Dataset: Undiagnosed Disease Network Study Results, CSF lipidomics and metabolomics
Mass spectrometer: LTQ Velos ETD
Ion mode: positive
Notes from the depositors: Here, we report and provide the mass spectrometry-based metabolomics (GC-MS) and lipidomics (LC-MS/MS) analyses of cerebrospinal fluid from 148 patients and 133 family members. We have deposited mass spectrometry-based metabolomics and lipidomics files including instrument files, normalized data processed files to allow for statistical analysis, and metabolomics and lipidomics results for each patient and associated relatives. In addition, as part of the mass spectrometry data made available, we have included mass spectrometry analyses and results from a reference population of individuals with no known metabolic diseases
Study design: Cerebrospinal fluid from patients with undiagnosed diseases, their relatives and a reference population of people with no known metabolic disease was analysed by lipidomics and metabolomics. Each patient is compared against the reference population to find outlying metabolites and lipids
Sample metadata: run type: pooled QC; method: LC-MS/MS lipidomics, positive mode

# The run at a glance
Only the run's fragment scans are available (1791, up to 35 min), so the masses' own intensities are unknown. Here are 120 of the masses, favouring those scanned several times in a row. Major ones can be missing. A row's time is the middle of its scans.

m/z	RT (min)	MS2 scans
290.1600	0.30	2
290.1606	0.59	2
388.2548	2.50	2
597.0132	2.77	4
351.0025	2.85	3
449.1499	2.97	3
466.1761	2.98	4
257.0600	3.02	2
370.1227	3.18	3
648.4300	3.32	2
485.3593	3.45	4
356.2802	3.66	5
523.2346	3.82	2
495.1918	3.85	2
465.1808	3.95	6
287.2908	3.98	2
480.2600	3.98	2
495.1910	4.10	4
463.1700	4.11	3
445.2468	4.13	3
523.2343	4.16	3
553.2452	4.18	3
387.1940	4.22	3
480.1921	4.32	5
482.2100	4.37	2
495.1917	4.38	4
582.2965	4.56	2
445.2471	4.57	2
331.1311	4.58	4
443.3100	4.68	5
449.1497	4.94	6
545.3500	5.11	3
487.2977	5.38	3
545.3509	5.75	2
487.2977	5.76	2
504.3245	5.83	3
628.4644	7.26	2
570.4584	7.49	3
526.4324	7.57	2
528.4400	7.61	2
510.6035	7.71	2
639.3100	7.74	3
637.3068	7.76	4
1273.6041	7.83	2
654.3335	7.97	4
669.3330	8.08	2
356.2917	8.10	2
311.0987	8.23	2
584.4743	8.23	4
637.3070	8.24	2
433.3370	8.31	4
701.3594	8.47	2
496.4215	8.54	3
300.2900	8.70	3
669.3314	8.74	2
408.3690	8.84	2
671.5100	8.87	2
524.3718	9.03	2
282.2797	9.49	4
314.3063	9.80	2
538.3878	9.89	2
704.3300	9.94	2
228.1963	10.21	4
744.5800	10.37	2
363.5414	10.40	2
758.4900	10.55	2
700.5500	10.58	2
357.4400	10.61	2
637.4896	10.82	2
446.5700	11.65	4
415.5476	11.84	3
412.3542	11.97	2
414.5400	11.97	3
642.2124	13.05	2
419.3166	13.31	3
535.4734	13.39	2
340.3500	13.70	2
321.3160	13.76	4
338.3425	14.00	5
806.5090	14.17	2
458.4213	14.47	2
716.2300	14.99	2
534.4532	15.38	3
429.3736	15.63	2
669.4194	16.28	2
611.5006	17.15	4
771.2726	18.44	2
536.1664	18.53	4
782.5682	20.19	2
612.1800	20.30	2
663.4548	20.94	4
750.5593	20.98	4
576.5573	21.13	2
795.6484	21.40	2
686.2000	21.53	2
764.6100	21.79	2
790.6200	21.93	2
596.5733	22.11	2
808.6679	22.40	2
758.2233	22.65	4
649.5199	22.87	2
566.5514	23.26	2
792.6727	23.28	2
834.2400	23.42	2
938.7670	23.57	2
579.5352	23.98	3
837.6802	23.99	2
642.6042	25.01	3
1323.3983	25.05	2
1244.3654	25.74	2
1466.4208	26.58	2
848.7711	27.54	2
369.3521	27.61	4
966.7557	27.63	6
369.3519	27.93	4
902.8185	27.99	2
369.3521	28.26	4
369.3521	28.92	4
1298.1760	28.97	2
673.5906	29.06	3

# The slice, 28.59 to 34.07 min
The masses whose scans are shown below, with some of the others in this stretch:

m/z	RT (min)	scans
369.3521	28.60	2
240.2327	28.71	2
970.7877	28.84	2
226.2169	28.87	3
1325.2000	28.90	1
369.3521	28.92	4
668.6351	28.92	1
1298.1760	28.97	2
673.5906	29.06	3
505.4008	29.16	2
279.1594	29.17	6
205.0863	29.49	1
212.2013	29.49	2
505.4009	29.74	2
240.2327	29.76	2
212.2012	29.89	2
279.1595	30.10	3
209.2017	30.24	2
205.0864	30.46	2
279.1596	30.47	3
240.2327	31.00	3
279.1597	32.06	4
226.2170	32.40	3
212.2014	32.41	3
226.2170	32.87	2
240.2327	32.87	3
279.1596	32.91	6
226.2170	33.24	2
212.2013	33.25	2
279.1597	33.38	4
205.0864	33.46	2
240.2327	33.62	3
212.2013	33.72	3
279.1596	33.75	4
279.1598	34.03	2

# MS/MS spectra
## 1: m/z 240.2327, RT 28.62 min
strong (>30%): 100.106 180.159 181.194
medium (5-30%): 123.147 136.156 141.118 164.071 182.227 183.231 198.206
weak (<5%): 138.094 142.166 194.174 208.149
Ion formula probably C15H30NO+.

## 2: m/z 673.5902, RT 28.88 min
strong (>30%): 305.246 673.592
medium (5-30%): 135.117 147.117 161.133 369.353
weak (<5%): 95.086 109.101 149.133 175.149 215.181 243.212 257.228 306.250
Assigned product ions: 161.133 C12H17+, 147.117 C11H15+. C45H78NaO2+; most likely C45H78O2 as [M+Na]+. No structure assigned. Class: Steroids and steroid derivatives.

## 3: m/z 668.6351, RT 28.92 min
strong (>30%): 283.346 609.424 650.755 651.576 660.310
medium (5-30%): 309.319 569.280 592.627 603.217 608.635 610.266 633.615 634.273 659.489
Ion formula probably C45H82NO2+. This scan alone may not settle the call.

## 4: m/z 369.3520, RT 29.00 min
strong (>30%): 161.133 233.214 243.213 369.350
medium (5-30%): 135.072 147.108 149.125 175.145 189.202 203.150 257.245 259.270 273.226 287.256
Assigned ions: 243.213 C18H27+, 161.133 C12H17+. Ion formula probably C27H45+. Much of the strong signal is not assigned to this ion.

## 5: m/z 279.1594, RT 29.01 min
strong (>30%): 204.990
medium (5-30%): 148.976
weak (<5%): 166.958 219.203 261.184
Composition C16H23O4+; not identified further. This scan alone may not settle the call. Much of the strong signal is not assigned to this ion.

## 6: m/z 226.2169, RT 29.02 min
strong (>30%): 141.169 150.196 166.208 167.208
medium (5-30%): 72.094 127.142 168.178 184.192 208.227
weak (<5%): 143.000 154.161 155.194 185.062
Ion formula probably C14H28NO+. This scan alone may not settle the call.

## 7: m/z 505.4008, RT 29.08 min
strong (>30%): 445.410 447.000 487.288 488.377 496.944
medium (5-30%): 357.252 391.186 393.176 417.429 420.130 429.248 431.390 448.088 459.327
Losses from the precursor: NH3 to 488.377. Assigned product ions: 488.377 C30H50NO4+, 431.390 C29H51O2+. Ion formula probably C30H53N2O4+.

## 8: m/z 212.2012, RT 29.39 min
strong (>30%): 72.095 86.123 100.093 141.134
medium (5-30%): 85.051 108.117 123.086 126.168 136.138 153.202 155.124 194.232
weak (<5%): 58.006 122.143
Ion formula probably C13H26NO+.

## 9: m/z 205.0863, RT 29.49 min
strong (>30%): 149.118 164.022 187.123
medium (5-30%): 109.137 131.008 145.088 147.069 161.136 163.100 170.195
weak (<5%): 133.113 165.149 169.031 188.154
Composition C12H13O3+; not identified further. This scan alone may not settle the call. Much of the strong signal is not assigned to this ion.

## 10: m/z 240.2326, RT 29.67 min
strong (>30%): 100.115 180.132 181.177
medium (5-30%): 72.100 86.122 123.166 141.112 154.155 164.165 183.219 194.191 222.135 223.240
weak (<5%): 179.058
Ion formula probably C15H30NO+. This scan alone may not settle the call.

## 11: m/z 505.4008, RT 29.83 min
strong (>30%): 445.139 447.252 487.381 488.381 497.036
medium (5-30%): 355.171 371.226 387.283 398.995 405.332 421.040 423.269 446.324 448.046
Ion formula probably C30H53N2O4+. This scan alone may not settle the call.

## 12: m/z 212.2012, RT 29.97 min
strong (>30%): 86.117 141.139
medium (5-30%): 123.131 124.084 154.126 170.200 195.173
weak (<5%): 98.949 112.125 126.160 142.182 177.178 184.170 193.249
Ion formula probably C13H26NO+. This scan alone may not settle the call.

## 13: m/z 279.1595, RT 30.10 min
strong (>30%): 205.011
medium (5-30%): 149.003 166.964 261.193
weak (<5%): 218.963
Composition C16H23O4+; not identified further. This scan alone may not settle the call. Much of the strong signal is not assigned to this ion.

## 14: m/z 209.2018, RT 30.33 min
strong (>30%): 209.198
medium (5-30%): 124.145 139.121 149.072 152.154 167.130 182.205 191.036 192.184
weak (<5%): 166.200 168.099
Likely siloxane background ion. This scan alone may not settle the call.

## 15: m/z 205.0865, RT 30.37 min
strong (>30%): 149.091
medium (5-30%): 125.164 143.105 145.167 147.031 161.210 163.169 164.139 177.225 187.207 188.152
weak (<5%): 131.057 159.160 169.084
Ion formula probably C12H13O3+. This scan alone may not settle the call.

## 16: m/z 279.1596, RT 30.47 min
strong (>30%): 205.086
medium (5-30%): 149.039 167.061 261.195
C16H23O4+; most likely C16H22O4 as [M+H]+. No structure assigned.

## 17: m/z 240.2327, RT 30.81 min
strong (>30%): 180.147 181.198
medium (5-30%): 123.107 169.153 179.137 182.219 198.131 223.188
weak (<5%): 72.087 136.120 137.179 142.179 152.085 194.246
Ion formula probably C15H30NO+. This scan alone may not settle the call.

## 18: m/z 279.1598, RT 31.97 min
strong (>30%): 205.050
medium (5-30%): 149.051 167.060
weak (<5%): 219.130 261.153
Composition C16H23O4+; not identified further. This scan alone may not settle the call. Much of the strong signal is not assigned to this ion.

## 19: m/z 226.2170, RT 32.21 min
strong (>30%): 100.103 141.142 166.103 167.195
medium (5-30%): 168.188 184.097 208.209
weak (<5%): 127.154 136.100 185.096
Ion formula probably C14H28NO+. This scan alone may not settle the call.

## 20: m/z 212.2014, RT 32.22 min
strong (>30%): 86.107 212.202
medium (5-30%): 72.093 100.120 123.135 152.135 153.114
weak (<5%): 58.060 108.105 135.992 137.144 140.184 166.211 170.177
Ion formula probably C13H26NO+.

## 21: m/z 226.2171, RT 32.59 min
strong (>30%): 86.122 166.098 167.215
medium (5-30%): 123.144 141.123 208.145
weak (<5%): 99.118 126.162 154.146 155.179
Ion formula probably C14H28NO+. This scan alone may not settle the call.

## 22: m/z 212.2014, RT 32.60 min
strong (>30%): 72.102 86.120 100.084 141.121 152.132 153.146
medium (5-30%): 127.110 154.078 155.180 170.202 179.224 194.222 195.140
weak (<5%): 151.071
Ion formula probably C13H26NO+. This scan alone may not settle the call.

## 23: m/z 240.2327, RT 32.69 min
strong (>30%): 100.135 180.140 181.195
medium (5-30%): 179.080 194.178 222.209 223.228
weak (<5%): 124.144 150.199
Ion formula probably C15H30NO+. This scan alone may not settle the call.

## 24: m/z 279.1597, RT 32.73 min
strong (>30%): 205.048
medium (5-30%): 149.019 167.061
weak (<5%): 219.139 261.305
Composition C16H23O4+; not identified further. This scan alone may not settle the call. Much of the strong signal is not assigned to this ion.

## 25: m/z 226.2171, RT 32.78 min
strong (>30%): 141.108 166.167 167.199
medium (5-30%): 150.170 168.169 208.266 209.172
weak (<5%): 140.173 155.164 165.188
Ion formula probably C14H28NO+. This scan alone may not settle the call.

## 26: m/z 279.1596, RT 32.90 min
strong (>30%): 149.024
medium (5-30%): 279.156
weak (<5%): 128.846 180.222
C16H23O4+; most likely C16H22O4 as [M+H]+. No structure assigned. Class: Benzene and substituted derivatives.
Ranked candidates for C16H22O4 [M+H]+:
Dibutyl phthalate, CCCCOC(=O)c1ccccc1C(=O)OCCCC, p=0.30
Diisobutyl phthalate, CC(C)COC(=O)c1ccccc1C(=O)OCC(C)C, p=0.06
Octyl hydrogen phthalate, CCCCCCCCOC(=O)c1ccccc1C(=O)O, p=0.05
not listed, p=0.59

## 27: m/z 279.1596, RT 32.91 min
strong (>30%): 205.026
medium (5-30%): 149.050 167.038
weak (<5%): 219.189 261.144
Composition C16H23O4+; not identified further. This scan alone may not settle the call. Much of the strong signal is not assigned to this ion.

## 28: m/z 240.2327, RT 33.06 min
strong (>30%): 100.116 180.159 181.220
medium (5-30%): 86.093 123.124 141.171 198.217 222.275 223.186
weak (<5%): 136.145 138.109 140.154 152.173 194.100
Ion formula probably C15H30NO+. This scan alone may not settle the call.

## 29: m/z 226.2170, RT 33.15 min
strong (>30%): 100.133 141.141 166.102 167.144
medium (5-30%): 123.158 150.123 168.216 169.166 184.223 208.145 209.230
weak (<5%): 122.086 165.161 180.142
Losses from the precursor: C3H9N to 167.144. Ion formula probably C14H28NO+. This scan alone may not settle the call.

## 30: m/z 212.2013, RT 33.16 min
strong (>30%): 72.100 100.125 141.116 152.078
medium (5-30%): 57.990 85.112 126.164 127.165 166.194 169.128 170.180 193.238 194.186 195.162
Ion formula probably C13H26NO+.

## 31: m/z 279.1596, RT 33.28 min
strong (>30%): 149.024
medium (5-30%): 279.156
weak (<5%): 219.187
C16H23O4+; most likely C16H22O4 as [M+H]+. No structure assigned. Class: Benzene and substituted derivatives.
Ranked candidates for C16H22O4 [M+H]+:
Dibutyl phthalate, CCCCOC(=O)c1ccccc1C(=O)OCCCC, p=0.30
Octyl hydrogen phthalate, CCCCCCCCOC(=O)c1ccccc1C(=O)O, p=0.06
Diisobutyl phthalate, CC(C)COC(=O)c1ccccc1C(=O)OCC(C)C, p=0.05
not listed, p=0.59

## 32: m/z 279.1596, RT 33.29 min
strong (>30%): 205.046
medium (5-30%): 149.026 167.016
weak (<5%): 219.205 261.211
Composition C16H23O4+; not identified further. This scan alone may not settle the call. Much of the strong signal is not assigned to this ion.

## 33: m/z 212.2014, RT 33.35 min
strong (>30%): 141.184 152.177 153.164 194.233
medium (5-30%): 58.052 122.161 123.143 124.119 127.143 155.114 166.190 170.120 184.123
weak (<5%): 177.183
Ion formula probably C13H26NO+.

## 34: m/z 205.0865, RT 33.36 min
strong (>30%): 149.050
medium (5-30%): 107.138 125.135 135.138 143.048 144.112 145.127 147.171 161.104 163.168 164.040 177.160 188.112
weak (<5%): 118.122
Ion formula probably C12H13O3+. This scan alone may not settle the call.

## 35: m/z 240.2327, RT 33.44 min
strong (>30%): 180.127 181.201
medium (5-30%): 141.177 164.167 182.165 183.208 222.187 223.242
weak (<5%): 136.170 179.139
Ion formula probably C15H30NO+. This scan alone may not settle the call.

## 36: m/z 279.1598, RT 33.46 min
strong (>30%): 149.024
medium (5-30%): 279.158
C16H23O4+; most likely C16H22O4 as [M+H]+. No structure assigned. Class: Benzene and substituted derivatives.

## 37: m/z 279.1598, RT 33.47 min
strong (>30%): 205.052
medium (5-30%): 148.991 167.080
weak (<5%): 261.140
Composition C16H23O4+; not identified further. This scan alone may not settle the call. Much of the strong signal is not assigned to this ion.

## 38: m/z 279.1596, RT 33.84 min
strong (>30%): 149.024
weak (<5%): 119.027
C16H23O4+; most likely C16H22O4 as [M+H]+. No structure assigned. Class: Benzene and substituted derivatives.
Ranked candidates for C16H22O4 [M+H]+:
Octyl hydrogen phthalate, CCCCCCCCOC(=O)c1ccccc1C(=O)O, p=0.28
Diisobutyl phthalate, CC(C)COC(=O)c1ccccc1C(=O)OCC(C)C, p=0.06
Dibutyl phthalate, CCCCOC(=O)c1ccccc1C(=O)OCCCC, p=0.05
not listed, p=0.61

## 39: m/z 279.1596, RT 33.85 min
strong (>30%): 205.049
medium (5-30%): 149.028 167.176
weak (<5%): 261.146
Composition C16H23O4+; not identified further. This scan alone may not settle the call. Much of the strong signal is not assigned to this ion.

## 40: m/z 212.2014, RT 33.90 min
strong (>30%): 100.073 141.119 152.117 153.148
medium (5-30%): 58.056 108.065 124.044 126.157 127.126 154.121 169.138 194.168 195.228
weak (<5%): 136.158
Ion formula probably C13H26NO+. This scan alone may not settle the call.

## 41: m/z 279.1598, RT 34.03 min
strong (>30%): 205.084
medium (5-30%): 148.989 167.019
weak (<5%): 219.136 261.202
Composition C16H23O4+; not identified further. This scan alone may not settle the call.

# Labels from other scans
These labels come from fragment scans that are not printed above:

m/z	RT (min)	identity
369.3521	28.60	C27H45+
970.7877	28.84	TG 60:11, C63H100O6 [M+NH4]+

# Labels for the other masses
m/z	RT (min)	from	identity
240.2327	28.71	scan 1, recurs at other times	tentatively C15H30NO+ (perhaps background, or a peak's tail)
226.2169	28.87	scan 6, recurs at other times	tentatively C14H28NO+ (perhaps background, or a peak's tail)
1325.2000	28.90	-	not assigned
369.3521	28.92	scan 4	tentatively C27H45+ (the spectrum may be mixed)
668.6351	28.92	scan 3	tentatively C45H82NO2+
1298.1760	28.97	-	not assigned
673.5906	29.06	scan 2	probably C45H78O2 [M+Na]+
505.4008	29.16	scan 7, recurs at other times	tentatively C30H53N2O4+ (perhaps background, or a peak's tail)
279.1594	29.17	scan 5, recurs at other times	probably C16H23O4+ (the spectrum may be mixed) (perhaps background, or a peak's tail)
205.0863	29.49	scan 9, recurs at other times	probably C12H13O3+ (the spectrum may be mixed) (perhaps background, or a peak's tail)
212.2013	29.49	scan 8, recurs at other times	tentatively C13H26NO+ (perhaps background, or a peak's tail)
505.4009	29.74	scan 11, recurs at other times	tentatively C30H53N2O4+ (perhaps background, or a peak's tail)
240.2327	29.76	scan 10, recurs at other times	tentatively C15H30NO+ (perhaps background, or a peak's tail)
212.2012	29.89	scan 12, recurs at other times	tentatively C13H26NO+ (perhaps background, or a peak's tail)
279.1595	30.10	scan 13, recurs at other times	probably C16H23O4+ (the spectrum may be mixed) (perhaps background, or a peak's tail)
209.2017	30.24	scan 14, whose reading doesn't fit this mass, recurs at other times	not assigned (perhaps background, or a peak's tail)
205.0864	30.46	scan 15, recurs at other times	tentatively C12H13O3+ (perhaps background, or a peak's tail)
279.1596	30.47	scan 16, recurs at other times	probably C16H22O4 [M+H]+ (perhaps background, or a peak's tail)
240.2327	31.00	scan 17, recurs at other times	tentatively C15H30NO+ (perhaps background, or a peak's tail)
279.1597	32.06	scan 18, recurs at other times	probably C16H23O4+ (the spectrum may be mixed) (perhaps background, or a peak's tail)
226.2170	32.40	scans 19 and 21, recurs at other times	tentatively C14H28NO+ (perhaps background, or a peak's tail)
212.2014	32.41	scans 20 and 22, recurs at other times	tentatively C13H26NO+ (perhaps background, or a peak's tail)
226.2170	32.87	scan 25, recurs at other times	tentatively C14H28NO+ (perhaps background, or a peak's tail)
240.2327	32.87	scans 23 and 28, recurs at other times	tentatively C15H30NO+ (perhaps background, or a peak's tail)
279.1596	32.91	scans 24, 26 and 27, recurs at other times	probably C16H22O4 [M+H]+ (perhaps background, or a peak's tail)
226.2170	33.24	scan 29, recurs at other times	tentatively C14H28NO+ (perhaps background, or a peak's tail)
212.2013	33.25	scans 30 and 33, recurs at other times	tentatively C13H26NO+ (perhaps background, or a peak's tail)
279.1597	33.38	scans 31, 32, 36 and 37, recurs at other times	probably C16H22O4 [M+H]+ (perhaps background, or a peak's tail)
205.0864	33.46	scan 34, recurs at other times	tentatively C12H13O3+ (perhaps background, or a peak's tail)
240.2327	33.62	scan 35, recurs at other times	tentatively C15H30NO+ (perhaps background, or a peak's tail)
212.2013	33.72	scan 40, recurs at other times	tentatively C13H26NO+ (perhaps background, or a peak's tail)
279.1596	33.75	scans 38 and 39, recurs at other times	probably C16H22O4 [M+H]+ (perhaps background, or a peak's tail)
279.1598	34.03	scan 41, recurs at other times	probably C16H23O4+ (perhaps background, or a peak's tail)